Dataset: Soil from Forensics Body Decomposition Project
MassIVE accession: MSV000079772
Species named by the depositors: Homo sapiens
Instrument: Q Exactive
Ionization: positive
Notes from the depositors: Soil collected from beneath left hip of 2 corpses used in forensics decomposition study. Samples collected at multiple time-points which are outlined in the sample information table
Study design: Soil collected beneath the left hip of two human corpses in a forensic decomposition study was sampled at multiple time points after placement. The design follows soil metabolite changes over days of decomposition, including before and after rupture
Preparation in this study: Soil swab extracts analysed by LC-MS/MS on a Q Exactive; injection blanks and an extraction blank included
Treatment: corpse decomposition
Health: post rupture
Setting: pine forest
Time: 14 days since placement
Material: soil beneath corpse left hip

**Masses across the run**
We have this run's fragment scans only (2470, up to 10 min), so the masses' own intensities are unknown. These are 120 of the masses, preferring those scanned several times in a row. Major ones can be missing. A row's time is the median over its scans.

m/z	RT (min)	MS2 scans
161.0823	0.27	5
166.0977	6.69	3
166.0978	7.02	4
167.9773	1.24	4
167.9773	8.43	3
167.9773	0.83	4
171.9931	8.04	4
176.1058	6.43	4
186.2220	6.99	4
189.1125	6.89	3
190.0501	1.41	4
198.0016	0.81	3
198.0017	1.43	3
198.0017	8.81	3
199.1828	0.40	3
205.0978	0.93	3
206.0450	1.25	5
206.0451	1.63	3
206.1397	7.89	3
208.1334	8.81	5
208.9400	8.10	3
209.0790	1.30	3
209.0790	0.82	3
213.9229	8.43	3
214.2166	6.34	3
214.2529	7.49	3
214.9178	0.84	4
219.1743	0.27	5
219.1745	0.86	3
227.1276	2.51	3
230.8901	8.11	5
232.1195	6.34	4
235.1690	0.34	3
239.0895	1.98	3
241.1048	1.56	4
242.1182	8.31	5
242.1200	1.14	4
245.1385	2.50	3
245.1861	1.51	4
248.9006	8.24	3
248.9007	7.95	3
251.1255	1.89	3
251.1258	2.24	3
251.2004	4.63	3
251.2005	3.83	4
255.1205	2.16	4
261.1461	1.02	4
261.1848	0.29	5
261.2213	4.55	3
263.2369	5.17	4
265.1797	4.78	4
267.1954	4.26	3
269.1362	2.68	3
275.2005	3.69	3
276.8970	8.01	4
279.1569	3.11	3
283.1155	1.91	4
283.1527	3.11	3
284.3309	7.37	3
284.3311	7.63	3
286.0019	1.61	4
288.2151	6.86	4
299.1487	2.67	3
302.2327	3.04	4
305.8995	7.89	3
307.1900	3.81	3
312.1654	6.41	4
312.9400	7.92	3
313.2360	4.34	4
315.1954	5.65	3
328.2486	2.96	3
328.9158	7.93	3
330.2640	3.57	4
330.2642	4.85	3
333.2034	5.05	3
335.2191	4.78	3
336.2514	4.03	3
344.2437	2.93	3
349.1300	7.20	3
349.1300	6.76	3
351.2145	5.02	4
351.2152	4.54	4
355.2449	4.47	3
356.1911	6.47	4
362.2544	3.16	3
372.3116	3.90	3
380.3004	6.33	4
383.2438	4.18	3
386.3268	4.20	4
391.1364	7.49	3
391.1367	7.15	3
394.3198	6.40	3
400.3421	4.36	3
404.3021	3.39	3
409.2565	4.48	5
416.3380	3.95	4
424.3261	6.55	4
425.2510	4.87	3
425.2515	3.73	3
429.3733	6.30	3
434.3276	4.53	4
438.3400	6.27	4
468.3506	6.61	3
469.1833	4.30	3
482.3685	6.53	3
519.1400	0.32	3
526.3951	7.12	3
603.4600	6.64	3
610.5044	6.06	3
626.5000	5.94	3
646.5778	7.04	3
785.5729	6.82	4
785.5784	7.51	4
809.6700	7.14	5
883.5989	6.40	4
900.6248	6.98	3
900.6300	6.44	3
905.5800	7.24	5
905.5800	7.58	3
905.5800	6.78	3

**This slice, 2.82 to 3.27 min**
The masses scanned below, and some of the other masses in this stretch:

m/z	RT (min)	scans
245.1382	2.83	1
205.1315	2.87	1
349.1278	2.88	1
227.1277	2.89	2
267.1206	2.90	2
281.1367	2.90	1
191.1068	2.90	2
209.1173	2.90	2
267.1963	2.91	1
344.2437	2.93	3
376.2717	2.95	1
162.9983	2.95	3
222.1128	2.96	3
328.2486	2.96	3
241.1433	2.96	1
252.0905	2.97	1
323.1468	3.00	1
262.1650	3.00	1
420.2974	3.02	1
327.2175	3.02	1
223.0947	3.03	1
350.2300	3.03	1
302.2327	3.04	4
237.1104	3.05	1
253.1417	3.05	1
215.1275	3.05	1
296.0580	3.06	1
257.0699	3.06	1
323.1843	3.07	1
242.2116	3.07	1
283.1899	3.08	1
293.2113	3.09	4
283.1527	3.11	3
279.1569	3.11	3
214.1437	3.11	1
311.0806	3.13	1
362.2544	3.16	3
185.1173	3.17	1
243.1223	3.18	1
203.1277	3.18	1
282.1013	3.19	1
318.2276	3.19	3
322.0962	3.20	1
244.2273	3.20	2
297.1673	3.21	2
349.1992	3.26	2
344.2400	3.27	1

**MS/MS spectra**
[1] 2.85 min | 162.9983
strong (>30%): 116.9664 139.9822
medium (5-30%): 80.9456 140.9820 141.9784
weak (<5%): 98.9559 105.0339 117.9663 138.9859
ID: Likely inorganic or metal-containing ion. Confidence 0.80.

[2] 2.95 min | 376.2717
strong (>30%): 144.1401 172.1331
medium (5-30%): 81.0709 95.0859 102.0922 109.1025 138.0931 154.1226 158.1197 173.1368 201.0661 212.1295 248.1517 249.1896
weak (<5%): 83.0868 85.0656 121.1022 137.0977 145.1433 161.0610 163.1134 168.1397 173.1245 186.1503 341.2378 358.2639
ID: Fragments with one fitting formula: 102.0922 C5H12NO+, 95.0859 C7H11+, 81.0709 C6H9+.

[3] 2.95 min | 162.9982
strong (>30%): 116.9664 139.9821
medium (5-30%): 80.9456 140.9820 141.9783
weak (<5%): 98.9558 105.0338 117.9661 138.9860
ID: Likely inorganic or metal-containing ion. Confidence 0.80.

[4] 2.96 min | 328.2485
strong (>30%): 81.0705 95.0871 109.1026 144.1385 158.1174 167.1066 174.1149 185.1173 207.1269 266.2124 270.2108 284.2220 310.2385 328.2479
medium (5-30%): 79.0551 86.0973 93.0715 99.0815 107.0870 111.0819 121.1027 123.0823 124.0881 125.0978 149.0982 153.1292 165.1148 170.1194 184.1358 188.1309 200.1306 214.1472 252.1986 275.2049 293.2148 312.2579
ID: Precursor loses H2O to 310.2385. Best ion formula, uncertain: C18H34NO4+. This scan alone may not settle the call.

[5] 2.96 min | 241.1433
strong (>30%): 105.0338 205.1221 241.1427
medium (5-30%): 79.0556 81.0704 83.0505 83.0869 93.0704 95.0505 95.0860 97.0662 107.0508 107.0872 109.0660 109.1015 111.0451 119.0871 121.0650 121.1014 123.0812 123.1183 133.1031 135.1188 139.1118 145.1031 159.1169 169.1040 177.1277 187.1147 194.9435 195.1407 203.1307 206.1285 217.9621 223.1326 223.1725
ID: Precursor loses H2O to 223.1326, 2 H2O to 205.1221, CH2O2 + H2O to 177.1277, C6H10O4 to 95.0860. Ion C13H21O4+, likely [M+H]+ of C13H20O4; structure open. Confidence 0.88.

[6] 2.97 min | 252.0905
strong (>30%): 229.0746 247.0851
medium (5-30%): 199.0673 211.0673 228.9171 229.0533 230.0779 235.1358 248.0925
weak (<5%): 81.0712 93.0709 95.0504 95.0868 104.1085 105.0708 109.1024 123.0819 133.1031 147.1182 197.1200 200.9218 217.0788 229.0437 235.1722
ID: Likely metal adduct ion. Confidence 0.65.

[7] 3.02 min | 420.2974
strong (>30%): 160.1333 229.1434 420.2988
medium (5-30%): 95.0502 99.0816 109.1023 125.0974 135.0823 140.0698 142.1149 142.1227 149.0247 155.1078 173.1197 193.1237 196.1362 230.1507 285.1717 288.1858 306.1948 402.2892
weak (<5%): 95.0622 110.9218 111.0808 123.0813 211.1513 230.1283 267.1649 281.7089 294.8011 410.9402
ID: Fragments with one fitting formula: 155.1078 C9H15O2+, 125.0974 C8H13O+, 109.1023 C8H13+, 99.0816 C6H11O+, 95.0502 C6H7O+.

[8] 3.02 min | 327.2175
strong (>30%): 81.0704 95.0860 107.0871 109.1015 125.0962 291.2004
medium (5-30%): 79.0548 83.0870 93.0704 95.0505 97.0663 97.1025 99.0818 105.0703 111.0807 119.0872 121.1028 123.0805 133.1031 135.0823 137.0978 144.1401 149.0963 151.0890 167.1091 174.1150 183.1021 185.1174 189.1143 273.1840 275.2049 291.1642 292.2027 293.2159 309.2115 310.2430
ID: Ion C18H31O5+, likely [M+H]+ of C18H30O5; structure open.

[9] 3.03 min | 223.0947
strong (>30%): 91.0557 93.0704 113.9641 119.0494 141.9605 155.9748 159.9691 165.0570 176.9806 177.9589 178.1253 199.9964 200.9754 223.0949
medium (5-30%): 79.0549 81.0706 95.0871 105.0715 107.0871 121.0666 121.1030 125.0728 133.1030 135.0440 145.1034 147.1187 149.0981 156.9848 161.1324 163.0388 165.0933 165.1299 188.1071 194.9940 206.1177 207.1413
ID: Best ion formula, uncertain: C10H16NaO4+. The call may need more than this one scan. Much of the strong signal is not assigned to this ion.

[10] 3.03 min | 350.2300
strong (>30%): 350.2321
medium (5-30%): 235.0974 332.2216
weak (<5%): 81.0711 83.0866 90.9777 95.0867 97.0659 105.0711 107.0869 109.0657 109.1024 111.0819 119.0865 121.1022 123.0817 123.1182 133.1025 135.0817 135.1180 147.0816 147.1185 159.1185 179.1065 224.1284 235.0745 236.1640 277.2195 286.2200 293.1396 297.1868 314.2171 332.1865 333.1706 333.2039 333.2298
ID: Precursor loses H2O to 332.2216. Best ion formula, uncertain: C18H33NNaO4+. Confidence 0.73.

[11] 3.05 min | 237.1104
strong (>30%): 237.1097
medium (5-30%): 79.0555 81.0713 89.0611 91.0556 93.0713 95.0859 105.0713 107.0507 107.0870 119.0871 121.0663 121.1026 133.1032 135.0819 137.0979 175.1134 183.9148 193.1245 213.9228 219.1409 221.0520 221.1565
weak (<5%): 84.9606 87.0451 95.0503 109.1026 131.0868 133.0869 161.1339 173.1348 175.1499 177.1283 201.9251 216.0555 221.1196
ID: Composition C11H18NaO4+; not identified further. This ion alone may not settle the call.

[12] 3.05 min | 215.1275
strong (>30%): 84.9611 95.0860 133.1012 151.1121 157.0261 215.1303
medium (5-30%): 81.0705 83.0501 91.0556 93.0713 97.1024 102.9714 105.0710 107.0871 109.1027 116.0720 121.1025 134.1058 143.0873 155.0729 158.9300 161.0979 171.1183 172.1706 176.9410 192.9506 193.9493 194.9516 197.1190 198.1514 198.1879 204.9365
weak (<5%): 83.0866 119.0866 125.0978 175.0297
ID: Precursor loses CH2O2 + H2O to 151.1121. Fragments with one fitting formula: 97.1024 C7H13+, 95.0860 C7H11+, 83.0501 C5H7O+, 81.0705 C6H9+.

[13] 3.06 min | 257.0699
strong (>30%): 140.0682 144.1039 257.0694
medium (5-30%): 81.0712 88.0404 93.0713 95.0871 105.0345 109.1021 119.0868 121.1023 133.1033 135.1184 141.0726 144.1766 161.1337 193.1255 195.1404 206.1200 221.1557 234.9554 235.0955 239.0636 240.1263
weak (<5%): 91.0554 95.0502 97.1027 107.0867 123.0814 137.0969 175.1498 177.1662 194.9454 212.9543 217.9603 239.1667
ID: Fragments with one fitting formula: 109.1021 C8H13+, 88.0404 C3H6NO2+.

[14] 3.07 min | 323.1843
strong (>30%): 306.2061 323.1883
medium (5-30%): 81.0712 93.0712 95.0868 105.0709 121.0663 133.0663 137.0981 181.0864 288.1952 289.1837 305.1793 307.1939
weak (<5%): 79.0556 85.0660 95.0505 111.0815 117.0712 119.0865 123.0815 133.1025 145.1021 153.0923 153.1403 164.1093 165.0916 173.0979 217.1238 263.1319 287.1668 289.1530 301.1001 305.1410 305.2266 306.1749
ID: Fragments with one fitting formula: 153.0923 C9H13O2+, 123.0815 C8H11O+, 119.0865 C9H11+, 111.0815 C7H11O+, 105.0709 C8H9+.

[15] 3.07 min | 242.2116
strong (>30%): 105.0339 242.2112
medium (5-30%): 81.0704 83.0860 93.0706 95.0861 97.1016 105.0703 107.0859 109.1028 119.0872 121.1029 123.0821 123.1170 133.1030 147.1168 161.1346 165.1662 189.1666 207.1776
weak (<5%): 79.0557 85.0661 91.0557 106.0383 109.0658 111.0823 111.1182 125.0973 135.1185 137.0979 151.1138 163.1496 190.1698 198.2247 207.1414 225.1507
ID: Composition C14H28NO2+; not identified further.

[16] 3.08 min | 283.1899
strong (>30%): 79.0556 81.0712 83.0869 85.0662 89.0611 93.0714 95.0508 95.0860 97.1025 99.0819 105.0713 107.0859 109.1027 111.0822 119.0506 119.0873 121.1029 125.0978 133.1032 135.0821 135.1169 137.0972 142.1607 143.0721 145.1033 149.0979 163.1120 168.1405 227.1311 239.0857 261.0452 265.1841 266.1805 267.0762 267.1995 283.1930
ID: Fragments with one fitting formula: 137.0972 C9H13O+, 107.0859 C8H11+, 95.0860 C7H11+.

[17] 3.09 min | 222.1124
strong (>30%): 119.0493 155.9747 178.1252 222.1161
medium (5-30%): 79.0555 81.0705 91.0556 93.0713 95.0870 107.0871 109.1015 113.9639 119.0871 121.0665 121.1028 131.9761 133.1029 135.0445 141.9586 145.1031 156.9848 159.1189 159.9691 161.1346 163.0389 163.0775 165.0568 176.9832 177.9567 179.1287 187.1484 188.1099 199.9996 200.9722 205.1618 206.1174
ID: Precursor loses C3H9N to 163.0389. Fragments with one fitting formula: 109.1015 C8H13+, 81.0705 C6H9+.

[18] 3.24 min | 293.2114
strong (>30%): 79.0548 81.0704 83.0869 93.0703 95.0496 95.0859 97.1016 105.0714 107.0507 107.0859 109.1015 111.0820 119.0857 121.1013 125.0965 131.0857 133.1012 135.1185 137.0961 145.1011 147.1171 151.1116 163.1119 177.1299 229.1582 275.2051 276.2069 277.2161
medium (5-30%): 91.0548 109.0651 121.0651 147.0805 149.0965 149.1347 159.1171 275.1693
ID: Fragments with one fitting formula: 109.1015 C8H13+, 107.0859 C8H11+, 95.0859 C7H11+, 93.0703 C7H9+, 81.0704 C6H9+.

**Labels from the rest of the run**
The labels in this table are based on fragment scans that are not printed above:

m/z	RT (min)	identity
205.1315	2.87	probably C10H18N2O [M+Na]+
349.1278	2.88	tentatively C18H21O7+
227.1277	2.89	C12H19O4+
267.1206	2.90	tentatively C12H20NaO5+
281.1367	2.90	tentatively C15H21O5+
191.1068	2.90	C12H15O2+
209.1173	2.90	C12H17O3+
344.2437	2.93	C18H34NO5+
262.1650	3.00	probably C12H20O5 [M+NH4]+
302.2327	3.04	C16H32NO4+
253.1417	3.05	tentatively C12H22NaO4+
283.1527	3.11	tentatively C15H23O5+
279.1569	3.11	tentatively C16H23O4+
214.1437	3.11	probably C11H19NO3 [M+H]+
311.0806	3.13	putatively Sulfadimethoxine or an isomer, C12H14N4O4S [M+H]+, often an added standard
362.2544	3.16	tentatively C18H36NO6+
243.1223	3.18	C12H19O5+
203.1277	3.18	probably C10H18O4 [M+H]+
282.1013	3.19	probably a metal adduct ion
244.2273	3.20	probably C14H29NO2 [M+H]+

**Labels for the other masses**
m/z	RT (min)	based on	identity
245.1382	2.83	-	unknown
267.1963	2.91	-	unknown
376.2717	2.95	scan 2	unknown
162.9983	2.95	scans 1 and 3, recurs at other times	probably an inorganic or metal-containing ion (perhaps background, or a peak's tail)
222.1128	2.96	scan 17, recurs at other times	unknown (perhaps background, or a peak's tail)
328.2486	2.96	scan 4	tentatively C18H34NO4+
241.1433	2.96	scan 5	probably C13H20O4 [M+H]+
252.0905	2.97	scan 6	probably a metal adduct ion
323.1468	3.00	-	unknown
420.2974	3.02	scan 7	unknown
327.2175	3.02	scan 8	probably C18H30O5 [M+H]+
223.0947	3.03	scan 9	tentatively C10H16NaO4+ (the spectrum may be mixed)
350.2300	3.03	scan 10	tentatively C18H33NNaO4+
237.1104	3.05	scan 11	probably C11H18NaO4+
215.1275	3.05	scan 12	unknown
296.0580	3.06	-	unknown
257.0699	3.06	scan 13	unknown
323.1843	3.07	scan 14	unknown
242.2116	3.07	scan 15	probably C14H28NO2+
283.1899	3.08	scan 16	unknown
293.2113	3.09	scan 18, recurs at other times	unknown (perhaps background, or a peak's tail)
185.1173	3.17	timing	probably [M+H-H2O]+ of the molecule that gives 203.1277 (C10H18O4)
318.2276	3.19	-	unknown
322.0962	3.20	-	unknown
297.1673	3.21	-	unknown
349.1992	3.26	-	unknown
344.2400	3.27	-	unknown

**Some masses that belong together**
- At 3.18 min, 2 masses probably come from one molecule, C10H18O4: 203.1277 [M+H]+ and 185.1173 [M+H-H2O]+.